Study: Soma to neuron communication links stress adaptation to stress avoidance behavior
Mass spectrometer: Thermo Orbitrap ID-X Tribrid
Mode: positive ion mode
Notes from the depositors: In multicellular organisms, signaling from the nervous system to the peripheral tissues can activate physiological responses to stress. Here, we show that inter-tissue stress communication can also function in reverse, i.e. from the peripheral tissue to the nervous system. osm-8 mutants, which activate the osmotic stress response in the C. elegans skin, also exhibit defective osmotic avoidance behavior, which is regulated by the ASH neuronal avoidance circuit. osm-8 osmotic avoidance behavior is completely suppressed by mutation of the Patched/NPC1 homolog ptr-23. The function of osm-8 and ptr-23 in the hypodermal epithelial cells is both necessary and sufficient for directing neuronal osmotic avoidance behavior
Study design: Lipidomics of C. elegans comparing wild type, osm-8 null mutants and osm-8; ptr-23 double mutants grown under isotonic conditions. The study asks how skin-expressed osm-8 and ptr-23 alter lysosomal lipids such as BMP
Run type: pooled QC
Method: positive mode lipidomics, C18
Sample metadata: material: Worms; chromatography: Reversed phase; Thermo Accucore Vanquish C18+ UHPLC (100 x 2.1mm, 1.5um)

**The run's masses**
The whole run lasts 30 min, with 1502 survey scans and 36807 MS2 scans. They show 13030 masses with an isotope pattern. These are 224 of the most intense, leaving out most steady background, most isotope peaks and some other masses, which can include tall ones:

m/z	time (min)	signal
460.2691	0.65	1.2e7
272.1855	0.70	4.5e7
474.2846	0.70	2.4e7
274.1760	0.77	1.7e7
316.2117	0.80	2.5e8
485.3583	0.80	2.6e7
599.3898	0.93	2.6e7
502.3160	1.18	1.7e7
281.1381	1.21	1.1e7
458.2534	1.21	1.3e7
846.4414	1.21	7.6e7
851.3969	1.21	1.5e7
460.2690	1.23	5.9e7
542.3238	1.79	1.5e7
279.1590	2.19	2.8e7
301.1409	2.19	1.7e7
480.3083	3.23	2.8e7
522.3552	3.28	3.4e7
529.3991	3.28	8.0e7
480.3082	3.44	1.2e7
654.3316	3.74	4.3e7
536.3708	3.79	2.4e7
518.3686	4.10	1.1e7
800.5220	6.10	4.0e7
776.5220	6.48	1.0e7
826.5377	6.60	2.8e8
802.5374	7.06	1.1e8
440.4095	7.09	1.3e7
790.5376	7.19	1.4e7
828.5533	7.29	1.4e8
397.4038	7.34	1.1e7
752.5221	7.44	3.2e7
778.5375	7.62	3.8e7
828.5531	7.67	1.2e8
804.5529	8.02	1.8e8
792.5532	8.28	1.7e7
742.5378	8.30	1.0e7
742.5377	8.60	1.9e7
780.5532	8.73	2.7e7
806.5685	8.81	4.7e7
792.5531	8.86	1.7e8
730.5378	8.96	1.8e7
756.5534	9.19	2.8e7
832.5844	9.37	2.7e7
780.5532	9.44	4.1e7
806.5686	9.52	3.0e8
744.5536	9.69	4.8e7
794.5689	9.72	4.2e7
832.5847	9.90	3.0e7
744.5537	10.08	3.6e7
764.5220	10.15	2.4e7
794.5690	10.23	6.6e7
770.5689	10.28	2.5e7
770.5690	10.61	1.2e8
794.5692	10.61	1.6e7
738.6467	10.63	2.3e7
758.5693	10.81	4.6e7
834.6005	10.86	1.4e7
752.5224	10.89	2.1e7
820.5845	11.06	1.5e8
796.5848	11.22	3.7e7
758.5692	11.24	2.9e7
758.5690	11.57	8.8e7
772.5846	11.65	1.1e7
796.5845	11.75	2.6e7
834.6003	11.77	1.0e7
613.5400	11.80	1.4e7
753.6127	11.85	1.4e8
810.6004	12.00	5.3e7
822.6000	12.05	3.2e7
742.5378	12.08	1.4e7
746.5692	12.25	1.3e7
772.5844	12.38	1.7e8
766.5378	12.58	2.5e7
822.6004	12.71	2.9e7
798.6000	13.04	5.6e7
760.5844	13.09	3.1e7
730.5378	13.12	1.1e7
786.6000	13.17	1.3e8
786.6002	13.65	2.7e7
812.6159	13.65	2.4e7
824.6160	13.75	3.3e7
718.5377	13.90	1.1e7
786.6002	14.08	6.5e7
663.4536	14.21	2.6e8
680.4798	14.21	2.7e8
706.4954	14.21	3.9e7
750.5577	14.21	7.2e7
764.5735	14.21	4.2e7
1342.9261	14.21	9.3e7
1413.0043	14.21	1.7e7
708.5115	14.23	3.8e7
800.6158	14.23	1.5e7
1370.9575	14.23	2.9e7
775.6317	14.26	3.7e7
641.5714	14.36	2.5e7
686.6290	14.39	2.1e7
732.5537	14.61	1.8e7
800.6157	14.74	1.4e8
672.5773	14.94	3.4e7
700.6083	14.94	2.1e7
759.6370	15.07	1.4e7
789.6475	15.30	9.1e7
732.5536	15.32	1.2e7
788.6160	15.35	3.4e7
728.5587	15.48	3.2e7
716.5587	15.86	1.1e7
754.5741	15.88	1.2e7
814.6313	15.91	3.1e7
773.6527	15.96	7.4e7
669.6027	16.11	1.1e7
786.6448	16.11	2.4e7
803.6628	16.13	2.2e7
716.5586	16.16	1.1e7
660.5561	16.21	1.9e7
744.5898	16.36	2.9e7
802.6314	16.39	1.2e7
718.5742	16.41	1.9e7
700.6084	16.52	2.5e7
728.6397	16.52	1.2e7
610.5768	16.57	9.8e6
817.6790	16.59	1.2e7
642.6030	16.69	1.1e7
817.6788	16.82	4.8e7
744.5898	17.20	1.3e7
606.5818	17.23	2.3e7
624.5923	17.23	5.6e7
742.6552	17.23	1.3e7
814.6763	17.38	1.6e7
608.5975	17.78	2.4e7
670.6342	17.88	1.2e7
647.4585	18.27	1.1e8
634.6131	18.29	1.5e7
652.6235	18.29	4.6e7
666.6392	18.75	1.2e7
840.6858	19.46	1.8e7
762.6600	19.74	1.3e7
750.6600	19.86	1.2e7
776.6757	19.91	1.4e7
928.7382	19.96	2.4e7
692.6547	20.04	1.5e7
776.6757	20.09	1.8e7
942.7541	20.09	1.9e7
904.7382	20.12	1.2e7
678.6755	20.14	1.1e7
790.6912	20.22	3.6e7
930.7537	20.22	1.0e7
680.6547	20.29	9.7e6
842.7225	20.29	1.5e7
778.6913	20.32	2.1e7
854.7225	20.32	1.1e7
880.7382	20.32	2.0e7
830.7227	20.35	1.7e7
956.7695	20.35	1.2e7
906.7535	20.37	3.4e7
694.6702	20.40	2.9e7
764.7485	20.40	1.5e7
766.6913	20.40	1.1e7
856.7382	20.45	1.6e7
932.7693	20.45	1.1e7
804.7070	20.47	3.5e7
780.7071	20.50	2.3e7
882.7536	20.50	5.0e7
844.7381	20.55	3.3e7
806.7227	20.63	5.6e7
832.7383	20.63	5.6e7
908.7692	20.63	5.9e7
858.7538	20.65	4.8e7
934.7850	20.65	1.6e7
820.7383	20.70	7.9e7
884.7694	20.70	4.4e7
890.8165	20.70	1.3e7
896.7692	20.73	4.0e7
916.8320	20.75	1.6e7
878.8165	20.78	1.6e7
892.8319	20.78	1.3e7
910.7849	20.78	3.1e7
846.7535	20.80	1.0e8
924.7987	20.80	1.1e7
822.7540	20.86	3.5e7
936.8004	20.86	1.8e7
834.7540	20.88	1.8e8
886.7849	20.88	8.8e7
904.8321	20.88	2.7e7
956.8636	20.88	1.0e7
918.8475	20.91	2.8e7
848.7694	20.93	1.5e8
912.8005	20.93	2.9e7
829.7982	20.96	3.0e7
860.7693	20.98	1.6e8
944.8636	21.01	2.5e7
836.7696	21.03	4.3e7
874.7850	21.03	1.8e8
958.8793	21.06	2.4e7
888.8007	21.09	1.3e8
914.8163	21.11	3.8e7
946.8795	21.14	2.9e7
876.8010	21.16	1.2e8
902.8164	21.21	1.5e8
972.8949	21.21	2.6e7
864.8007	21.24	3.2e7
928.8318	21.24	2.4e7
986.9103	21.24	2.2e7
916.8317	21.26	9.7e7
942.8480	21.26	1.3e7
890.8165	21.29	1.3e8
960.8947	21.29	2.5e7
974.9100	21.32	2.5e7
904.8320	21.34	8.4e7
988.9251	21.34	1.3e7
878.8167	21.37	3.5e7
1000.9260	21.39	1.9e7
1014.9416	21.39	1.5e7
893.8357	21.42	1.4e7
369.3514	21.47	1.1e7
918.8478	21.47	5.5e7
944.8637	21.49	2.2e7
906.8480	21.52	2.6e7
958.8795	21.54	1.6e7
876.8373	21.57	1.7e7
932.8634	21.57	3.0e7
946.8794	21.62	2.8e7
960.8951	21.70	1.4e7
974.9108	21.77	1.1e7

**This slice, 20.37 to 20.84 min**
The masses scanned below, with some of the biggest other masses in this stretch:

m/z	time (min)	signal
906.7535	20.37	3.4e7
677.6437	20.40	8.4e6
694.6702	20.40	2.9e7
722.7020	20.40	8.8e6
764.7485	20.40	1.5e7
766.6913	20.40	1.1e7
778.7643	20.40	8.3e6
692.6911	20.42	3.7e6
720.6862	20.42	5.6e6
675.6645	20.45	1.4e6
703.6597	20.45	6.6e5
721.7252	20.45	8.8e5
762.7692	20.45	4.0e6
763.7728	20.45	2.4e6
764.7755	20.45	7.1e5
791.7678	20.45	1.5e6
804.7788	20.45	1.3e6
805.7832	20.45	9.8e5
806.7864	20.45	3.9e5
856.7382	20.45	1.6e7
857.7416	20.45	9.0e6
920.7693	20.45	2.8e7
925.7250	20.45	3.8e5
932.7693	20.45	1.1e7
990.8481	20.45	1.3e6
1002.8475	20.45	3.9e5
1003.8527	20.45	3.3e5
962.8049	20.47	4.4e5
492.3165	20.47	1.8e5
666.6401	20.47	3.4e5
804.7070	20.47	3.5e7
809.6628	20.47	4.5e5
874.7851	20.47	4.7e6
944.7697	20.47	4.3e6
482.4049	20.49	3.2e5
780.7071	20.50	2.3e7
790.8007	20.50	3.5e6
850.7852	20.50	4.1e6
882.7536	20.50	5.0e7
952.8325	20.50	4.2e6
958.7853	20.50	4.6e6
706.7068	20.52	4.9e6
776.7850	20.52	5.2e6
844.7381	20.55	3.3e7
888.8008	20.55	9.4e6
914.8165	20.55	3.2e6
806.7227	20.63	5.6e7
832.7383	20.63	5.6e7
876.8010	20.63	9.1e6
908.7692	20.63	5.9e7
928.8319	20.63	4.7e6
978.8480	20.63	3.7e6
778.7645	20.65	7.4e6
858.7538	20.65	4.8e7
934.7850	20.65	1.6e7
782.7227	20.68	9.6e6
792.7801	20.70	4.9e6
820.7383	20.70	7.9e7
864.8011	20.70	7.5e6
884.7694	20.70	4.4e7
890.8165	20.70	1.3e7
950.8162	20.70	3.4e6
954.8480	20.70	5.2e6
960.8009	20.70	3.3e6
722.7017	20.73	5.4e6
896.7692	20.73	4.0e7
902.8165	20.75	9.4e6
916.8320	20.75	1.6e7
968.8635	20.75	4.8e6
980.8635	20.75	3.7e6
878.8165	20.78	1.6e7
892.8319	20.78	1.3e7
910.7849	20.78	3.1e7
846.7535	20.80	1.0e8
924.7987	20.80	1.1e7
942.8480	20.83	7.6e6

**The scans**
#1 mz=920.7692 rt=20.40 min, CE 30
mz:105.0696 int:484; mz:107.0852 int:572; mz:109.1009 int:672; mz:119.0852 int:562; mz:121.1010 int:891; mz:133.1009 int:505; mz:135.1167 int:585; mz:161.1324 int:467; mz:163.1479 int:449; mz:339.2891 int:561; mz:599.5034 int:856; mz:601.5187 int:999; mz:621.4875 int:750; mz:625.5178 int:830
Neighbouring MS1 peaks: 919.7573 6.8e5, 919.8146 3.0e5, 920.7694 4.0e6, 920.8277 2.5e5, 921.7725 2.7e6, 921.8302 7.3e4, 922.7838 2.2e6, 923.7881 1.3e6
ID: Level 3: TG 56:8 | C59H98O6 | [M+NH4]+. Only the total of carbons and double bonds is known.
Peak assignments:
105.0696 C8H9+
107.0852 C8H11+
109.1009 C8H13+
119.0852 C9H11+
121.1010 C9H13+
133.1009 C10H13+
135.1167 C10H15+
161.1324 C12H17+
163.1479 C12H19+
339.2891 C21H39O3+
599.5034 C39H67O4+
601.5187 C39H69O4+
621.4875 C41H65O4+
625.5178 C41H69O4+

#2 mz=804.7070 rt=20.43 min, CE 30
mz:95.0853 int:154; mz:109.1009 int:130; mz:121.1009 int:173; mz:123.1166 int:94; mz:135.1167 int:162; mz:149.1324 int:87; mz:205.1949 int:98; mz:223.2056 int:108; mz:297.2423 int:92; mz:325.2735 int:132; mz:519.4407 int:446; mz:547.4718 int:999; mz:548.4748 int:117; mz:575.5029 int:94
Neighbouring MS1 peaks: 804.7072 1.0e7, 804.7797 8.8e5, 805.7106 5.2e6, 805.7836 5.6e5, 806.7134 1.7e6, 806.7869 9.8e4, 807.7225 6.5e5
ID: Level 3: TG 47:3 | C50H90O6 | [M+NH4]+. Sum composition; the individual chains are not resolved.
Peak assignments:
95.0853 C7H11+
109.1009 C8H13+
121.1009 C9H13+
123.1166 C9H15+
135.1167 C10H15+
149.1324 C11H17+
205.1949 C15H25+
223.2056 C15H27O+
297.2423 C18H33O3+
325.2735 C20H37O3+
519.4407 C33H59O4+
547.4718 C35H63O4+
575.5029 C37H67O4+

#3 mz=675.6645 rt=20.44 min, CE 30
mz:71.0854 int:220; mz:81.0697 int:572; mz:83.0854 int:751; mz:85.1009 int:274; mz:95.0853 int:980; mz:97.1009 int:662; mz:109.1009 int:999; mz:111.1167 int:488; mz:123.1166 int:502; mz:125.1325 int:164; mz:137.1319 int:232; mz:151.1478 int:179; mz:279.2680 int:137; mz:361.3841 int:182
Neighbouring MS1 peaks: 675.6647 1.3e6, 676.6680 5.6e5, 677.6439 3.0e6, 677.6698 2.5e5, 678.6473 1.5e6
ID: Best ion formula, uncertain: C45H87O3+. This ion alone may not settle the call.
Peak assignments:
71.0854 C5H11+
81.0697 C6H9+
83.0854 C6H11+
85.1009 C6H13+
95.0853 C7H11+
97.1009 C7H13+
109.1009 C8H13+
111.1167 C8H15+
123.1166 C9H15+
125.1325 C9H17+
137.1319 C10H17+
151.1478 C11H19+
279.2680 C19H35O+

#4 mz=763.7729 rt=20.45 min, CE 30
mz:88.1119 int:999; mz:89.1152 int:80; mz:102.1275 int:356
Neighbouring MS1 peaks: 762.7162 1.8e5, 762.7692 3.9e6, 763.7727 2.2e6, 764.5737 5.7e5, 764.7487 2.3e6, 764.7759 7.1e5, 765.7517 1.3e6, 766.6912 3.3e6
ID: Best ion formula, uncertain: C50H100NO3+. The selected precursor is its M+1 isotope peak.

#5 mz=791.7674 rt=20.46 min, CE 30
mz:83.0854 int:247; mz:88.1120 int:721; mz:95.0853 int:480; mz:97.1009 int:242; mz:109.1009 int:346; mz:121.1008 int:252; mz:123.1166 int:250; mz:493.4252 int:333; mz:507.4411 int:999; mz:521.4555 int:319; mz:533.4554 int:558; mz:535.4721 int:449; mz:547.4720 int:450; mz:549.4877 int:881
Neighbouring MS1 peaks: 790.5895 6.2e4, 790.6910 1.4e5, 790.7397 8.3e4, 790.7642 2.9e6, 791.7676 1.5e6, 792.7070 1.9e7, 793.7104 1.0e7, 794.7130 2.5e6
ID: Fragments with one fitting formula: 123.1166 C9H15+, 121.1008 C9H13+, 109.1009 C8H13+, 97.1009 C7H13+, 95.0853 C7H11+, 88.1120 C5H14N+, 83.0854 C6H11+.

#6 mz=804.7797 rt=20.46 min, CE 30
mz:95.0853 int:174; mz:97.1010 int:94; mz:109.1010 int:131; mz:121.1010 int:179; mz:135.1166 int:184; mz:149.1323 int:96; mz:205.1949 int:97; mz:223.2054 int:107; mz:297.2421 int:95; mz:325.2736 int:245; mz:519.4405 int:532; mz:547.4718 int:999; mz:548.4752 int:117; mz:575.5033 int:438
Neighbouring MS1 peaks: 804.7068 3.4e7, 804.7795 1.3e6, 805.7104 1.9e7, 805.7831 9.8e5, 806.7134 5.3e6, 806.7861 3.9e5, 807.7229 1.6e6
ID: Fragments with one fitting formula: 149.1323 C11H17+, 135.1166 C10H15+, 121.1010 C9H13+, 109.1010 C8H13+, 97.1010 C7H13+, 95.0853 C7H11+. The spectrum may be mixed.

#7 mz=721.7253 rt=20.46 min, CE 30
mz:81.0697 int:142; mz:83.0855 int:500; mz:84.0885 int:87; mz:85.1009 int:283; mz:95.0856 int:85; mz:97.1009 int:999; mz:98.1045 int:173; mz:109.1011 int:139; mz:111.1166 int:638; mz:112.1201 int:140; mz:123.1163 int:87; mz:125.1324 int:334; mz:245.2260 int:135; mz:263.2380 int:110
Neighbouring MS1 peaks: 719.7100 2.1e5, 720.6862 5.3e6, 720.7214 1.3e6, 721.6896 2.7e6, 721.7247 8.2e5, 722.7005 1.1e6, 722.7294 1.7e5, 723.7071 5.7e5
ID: Probably Cer 47:0;O3, C47H95NO4, as [M+H-H2O]+. The selected precursor is its M+1 isotope peak. The spectrum may be mixed.

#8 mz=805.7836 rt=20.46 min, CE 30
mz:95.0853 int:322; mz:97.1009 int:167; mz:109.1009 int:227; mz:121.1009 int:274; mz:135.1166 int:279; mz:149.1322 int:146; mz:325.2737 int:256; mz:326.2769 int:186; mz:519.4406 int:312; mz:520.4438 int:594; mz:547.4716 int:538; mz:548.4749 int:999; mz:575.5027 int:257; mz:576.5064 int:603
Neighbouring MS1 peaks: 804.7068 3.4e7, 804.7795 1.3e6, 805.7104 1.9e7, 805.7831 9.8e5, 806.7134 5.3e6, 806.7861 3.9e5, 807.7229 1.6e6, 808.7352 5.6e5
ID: Fragments with one fitting formula: 149.1322 C11H17+, 135.1166 C10H15+, 121.1009 C9H13+, 109.1009 C8H13+, 97.1009 C7H13+, 95.0853 C7H11+. The spectrum may be mixed.

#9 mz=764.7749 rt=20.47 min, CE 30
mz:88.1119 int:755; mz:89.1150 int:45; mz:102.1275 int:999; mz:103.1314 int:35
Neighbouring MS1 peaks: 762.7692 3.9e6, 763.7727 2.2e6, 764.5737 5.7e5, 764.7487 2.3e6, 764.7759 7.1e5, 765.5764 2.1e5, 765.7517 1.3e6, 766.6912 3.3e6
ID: Fragments with one fitting formula: 102.1275 C6H16N+, 88.1119 C5H14N+. The spectrum may be mixed.

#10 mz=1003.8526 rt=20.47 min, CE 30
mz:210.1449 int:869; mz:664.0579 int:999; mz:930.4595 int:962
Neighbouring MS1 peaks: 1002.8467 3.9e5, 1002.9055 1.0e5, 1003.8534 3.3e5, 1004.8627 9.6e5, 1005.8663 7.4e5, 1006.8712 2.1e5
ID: Best ion formula, uncertain: C65H112NO6+. The selected precursor is its M+1 isotope peak.

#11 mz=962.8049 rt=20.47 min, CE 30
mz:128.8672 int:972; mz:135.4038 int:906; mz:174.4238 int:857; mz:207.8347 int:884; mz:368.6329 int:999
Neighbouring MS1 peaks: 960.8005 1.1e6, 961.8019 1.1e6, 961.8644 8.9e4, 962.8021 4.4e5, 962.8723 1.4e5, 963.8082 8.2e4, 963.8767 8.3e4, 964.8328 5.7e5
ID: Best ion formula, uncertain: C62H106NO6+. The selected precursor is its M+2 isotope peak.

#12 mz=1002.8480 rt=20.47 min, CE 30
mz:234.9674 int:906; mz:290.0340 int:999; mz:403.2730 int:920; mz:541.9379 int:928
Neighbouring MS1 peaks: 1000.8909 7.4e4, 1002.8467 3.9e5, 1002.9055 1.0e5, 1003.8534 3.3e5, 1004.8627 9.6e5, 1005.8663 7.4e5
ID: Best ion formula, uncertain: C65H112NO6+.

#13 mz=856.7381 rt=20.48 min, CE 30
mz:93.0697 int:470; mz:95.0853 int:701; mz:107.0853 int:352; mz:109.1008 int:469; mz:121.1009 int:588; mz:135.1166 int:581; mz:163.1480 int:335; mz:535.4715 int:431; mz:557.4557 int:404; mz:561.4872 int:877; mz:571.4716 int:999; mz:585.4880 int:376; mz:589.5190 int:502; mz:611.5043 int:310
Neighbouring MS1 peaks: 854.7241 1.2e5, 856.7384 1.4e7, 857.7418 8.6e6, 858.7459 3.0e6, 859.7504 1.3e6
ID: Lipid: TG 51:5 (C54H94O6, [M+NH4]+).
Peak assignments:
93.0697 C7H9+
95.0853 C7H11+
107.0853 C8H11+
109.1008 C8H13+
121.1009 C9H13+
135.1166 C10H15+
163.1480 C12H19+
535.4715 C34H63O4+
557.4557 C36H61O4+
561.4872 C36H65O4+
571.4716 C37H63O4+
585.4880 C38H65O4+
589.5190 C38H69O4+

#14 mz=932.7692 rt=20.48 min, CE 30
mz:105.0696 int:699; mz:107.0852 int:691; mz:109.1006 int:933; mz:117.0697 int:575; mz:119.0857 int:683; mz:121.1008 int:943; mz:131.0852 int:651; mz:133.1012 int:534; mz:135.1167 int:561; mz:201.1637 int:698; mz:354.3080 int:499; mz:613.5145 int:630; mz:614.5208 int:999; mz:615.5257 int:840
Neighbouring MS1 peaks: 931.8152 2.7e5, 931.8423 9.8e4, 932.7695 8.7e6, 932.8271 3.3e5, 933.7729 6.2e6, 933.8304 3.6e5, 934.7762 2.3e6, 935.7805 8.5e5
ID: Ion formula C60H102NO6+; adduct and structure open. Class: Glycerolipids.
Peak assignments:
105.0696 C8H9+
107.0852 C8H11+
109.1006 C8H13+
117.0697 C9H9+
119.0857 C9H11+
121.1008 C9H13+
131.0852 C10H11+
133.1012 C10H13+
135.1167 C10H15+
201.1637 C15H21+

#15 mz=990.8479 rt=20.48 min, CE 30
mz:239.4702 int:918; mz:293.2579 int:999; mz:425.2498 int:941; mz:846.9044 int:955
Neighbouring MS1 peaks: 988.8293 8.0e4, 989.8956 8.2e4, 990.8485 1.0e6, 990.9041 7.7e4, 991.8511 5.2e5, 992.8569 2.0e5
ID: Best ion formula, uncertain: C64H112NO6+. This scan alone may not settle the call. Much of the strong signal is not assigned to this ion.

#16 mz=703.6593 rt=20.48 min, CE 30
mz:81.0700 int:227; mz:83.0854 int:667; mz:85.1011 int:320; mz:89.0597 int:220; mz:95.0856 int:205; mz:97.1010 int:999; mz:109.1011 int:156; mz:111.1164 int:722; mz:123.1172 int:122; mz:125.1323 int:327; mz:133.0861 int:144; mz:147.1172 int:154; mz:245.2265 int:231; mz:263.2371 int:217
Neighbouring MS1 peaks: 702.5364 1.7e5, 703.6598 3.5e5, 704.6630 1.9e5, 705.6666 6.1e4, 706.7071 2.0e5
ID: Best ion formula, uncertain: C46H87O4+.
Peak assignments:
81.0700 C6H9+
83.0854 C6H11+
85.1011 C6H13+
95.0856 C7H11+
97.1010 C7H13+
109.1011 C8H13+
111.1164 C8H15+
123.1172 C9H15+
125.1323 C9H17+
147.1172 C11H15+
245.2265 C18H29+
263.2371 C18H31O+

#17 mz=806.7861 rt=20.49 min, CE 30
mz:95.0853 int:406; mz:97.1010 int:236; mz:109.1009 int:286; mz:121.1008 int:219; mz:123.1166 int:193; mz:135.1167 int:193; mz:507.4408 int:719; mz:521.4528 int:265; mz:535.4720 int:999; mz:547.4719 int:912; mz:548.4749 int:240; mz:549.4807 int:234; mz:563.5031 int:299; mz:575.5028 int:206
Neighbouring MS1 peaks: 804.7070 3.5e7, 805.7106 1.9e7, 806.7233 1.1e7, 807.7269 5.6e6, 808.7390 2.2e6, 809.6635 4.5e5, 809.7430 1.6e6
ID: Fragments with one fitting formula: 135.1167 C10H15+, 123.1166 C9H15+, 121.1008 C9H13+, 109.1009 C8H13+, 97.1010 C7H13+, 95.0853 C7H11+. The spectrum may be mixed.

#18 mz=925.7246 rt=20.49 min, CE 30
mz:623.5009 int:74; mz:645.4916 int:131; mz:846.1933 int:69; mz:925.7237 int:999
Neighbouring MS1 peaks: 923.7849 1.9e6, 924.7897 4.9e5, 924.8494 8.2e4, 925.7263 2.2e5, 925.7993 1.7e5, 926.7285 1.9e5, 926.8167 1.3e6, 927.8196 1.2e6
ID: Appears at about the same time as scan 1, and the two masses fit one molecule, C59H98O6, as [M+NH4]+ there and [M+Na]+ here. That would make the ion C59H98NaO6+.

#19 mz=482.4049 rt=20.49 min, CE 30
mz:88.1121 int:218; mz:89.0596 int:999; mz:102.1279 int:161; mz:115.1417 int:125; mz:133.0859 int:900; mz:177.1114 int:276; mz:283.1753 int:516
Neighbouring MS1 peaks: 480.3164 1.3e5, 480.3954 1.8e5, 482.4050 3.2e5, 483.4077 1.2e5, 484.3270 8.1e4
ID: Ion formula C25H56NO7+; adduct and structure open. Class: Organooxygen compounds.
Peak assignments:
283.1753 C12H27O7+

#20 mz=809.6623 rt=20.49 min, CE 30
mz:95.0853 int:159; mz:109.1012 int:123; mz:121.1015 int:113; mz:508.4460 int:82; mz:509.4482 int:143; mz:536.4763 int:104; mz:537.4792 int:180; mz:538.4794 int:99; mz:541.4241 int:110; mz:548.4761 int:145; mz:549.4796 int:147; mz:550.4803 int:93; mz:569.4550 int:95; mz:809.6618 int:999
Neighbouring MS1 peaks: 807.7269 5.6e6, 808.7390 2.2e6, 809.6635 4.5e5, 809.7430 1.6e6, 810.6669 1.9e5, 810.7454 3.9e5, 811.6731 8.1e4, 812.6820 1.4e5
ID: Appears at about the same time as scan 2, and the two masses fit one molecule, C50H90O6, as [M+NH4]+ there and [M+Na]+ here. So this ion is probably C50H90NaO6+.
Peak assignments:
95.0853 C7H11+
109.1012 C8H13+
121.1015 C9H13+
541.4241 C35H57O4+
569.4550 C37H61O4+
809.6618 precursor

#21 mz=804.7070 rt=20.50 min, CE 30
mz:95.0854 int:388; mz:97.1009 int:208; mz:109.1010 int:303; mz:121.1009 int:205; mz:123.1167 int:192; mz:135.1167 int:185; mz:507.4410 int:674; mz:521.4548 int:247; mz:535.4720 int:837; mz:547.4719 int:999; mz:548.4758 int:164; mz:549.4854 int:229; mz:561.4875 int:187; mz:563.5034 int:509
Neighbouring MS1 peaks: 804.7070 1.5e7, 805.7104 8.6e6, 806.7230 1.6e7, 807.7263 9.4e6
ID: Lipid: TG 47:3 (C50H90O6, [M+NH4]+).
Peak assignments:
95.0854 C7H11+
97.1009 C7H13+
109.1010 C8H13+
121.1009 C9H13+
123.1167 C9H15+
135.1167 C10H15+
507.4410 C32H59O4+
521.4548 C33H61O4+
535.4720 C34H63O4+
547.4719 C35H63O4+
549.4854 C35H65O4+
561.4875 C36H65O4+
563.5034 C36H67O4+

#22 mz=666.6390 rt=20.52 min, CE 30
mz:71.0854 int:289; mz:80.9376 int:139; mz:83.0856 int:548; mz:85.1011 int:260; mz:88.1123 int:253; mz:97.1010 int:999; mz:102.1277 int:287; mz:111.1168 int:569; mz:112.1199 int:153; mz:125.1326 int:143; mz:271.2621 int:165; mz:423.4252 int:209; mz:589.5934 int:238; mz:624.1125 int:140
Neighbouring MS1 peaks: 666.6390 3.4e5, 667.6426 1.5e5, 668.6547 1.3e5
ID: Ion formula C42H84NO4+; adduct and structure open.
Peak assignments:
71.0854 C5H11+
83.0856 C6H11+
85.1011 C6H13+
97.1010 C7H13+
111.1168 C8H15+
125.1326 C9H17+
271.2621 C17H35O2+

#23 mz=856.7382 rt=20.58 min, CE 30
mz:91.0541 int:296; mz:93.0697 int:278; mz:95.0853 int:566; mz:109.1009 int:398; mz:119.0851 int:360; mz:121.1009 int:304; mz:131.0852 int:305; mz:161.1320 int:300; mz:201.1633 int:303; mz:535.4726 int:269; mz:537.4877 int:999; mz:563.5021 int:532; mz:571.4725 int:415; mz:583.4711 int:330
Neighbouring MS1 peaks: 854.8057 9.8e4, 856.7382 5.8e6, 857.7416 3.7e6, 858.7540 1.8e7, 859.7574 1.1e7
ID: Level 3: TG 51:5 | C54H94O6 | [M+NH4]+. Only the total of carbons and double bonds is known.
Peak assignments:
91.0541 C7H7+
93.0697 C7H9+
95.0853 C7H11+
109.1009 C8H13+
119.0851 C9H11+
121.1009 C9H13+
131.0852 C10H11+
161.1320 C12H17+
201.1633 C15H21+
535.4726 C34H63O4+
537.4877 C34H65O4+
563.5021 C36H67O4+
571.4725 C37H63O4+
583.4711 C38H63O4+

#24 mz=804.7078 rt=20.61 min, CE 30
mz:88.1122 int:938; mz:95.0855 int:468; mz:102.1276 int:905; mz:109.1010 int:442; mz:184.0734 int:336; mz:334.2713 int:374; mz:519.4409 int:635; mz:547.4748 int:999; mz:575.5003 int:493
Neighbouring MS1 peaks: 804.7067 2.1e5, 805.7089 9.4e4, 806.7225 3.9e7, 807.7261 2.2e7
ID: Formula only (level 4): ion C50H94NO6+; adduct uncertain.
Peak assignments:
88.1122 C5H14N+
95.0855 C7H11+
102.1276 C6H16N+
109.1010 C8H13+
519.4409 C33H59O4+

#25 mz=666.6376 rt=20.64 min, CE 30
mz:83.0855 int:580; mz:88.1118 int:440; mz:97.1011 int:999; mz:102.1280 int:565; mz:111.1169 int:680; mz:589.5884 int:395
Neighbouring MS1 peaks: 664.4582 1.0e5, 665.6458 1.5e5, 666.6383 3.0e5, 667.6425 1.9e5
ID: Ion formula C42H84NO4+; adduct and structure open.
Peak assignments:
83.0855 C6H11+
97.1011 C7H13+
111.1169 C8H15+

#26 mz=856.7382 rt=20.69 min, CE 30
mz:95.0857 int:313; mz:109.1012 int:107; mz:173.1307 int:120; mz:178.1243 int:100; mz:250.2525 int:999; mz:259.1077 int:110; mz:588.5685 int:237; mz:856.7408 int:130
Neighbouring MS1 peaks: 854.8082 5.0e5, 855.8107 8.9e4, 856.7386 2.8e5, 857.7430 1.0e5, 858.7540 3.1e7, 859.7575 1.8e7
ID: Best ion formula, uncertain: C54H98NO6+. This scan alone may not settle the call.
Peak assignments:
95.0857 C7H11+
109.1012 C8H13+
250.2525 C17H32N+
856.7408 precursor

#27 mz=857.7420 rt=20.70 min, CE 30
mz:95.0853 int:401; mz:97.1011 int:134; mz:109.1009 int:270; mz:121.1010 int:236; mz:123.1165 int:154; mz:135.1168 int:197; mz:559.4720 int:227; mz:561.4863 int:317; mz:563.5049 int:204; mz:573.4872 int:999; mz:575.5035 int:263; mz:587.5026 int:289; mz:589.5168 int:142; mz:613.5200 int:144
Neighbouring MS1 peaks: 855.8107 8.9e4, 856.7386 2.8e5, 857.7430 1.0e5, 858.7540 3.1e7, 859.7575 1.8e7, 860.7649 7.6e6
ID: Best ion formula, uncertain: C54H98NO6+. The selected precursor is its M+1 isotope peak.

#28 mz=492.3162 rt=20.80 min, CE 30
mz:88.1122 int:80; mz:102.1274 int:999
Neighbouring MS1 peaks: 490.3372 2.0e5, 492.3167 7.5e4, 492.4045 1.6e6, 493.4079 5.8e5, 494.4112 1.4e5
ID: Fragments with one fitting formula: 102.1274 C6H16N+, 88.1122 C5H14N+. Ranked ion formulas (unconfirmed): C24H46NO9+ 0.61. The spectrum may be mixed.

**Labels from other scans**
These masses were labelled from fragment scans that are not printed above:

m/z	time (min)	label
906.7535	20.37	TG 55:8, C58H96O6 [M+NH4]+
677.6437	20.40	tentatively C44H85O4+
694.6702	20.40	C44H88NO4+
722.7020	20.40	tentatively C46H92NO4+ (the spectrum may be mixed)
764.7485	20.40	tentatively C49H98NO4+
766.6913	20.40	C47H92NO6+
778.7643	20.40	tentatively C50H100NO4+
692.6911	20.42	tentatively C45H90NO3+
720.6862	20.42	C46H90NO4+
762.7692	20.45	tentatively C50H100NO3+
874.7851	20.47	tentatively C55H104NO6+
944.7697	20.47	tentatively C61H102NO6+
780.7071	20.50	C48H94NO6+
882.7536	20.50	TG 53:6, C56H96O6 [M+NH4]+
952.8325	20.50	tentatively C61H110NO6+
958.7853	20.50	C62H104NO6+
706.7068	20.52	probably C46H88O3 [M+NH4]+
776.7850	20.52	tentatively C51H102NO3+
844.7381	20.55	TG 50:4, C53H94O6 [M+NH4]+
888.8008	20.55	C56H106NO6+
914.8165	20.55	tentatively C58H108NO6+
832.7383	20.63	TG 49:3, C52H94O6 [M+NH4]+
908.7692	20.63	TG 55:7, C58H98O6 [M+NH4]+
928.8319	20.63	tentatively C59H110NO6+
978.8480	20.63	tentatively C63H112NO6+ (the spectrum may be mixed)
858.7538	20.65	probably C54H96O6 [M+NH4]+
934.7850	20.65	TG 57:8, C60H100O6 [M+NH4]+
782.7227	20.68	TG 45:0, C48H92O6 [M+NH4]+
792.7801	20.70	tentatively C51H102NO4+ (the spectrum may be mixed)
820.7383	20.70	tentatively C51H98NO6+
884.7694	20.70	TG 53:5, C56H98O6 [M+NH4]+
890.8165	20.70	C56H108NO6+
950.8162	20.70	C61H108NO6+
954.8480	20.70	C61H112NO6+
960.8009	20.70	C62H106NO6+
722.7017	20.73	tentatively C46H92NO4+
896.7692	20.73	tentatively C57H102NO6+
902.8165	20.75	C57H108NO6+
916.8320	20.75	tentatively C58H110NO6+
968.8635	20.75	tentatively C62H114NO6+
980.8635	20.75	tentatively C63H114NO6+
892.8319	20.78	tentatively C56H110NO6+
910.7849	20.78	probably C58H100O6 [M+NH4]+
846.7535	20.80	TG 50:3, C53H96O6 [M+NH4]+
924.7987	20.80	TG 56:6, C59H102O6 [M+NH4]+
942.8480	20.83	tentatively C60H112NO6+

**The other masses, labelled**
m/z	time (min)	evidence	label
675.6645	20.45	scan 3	tentatively C45H87O3+
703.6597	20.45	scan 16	tentatively C46H87O4+
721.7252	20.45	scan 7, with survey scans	probably an isotope peak of 720.7216
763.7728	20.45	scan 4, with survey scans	probably an isotope peak of 762.7692
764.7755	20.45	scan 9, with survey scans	probably an isotope peak of 762.7692
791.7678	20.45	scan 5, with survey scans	probably an isotope peak of 790.7645
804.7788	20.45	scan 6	no label
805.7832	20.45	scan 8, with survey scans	probably an isotope peak of 804.7788
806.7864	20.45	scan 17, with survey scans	probably an isotope peak of 804.7788
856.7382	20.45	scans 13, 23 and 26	TG 51:5, C54H94O6 [M+NH4]+
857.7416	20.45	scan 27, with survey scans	probably an isotope peak of 856.7382
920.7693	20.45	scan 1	TG 56:8, C59H98O6 [M+NH4]+
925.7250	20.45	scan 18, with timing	probably [M+Na]+ of the molecule that gives 920.7693 (TG 56:8)
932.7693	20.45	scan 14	C60H102NO6+
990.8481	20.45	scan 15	tentatively C64H112NO6+ (the spectrum may be mixed)
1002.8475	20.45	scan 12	tentatively C65H112NO6+
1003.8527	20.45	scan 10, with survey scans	probably an isotope peak of 1002.8475
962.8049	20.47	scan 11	perhaps an isotope peak of C62H106NO6+
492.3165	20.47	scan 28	no label
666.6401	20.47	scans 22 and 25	C42H84NO4+
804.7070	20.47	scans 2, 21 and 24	TG 47:3, C50H90O6 [M+NH4]+
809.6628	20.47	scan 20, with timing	probably [M+Na]+ of the molecule that gives 804.7070 (TG 47:3)
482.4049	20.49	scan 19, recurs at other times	C25H56NO7+ (perhaps background, or a peak's tail)
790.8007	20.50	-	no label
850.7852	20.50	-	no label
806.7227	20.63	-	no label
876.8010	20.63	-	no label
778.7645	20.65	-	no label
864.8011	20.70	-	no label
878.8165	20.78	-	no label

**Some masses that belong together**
- At 20.45 min, 2 masses probably come from one molecule, TG 56:8 (C59H98O6): 920.7693 [M+NH4]+ and 925.7250 [M+Na]+.
- At 20.47 min, 2 masses probably come from one molecule, TG 47:3 (C50H90O6): 804.7070 [M+NH4]+ and 809.6628 [M+Na]+.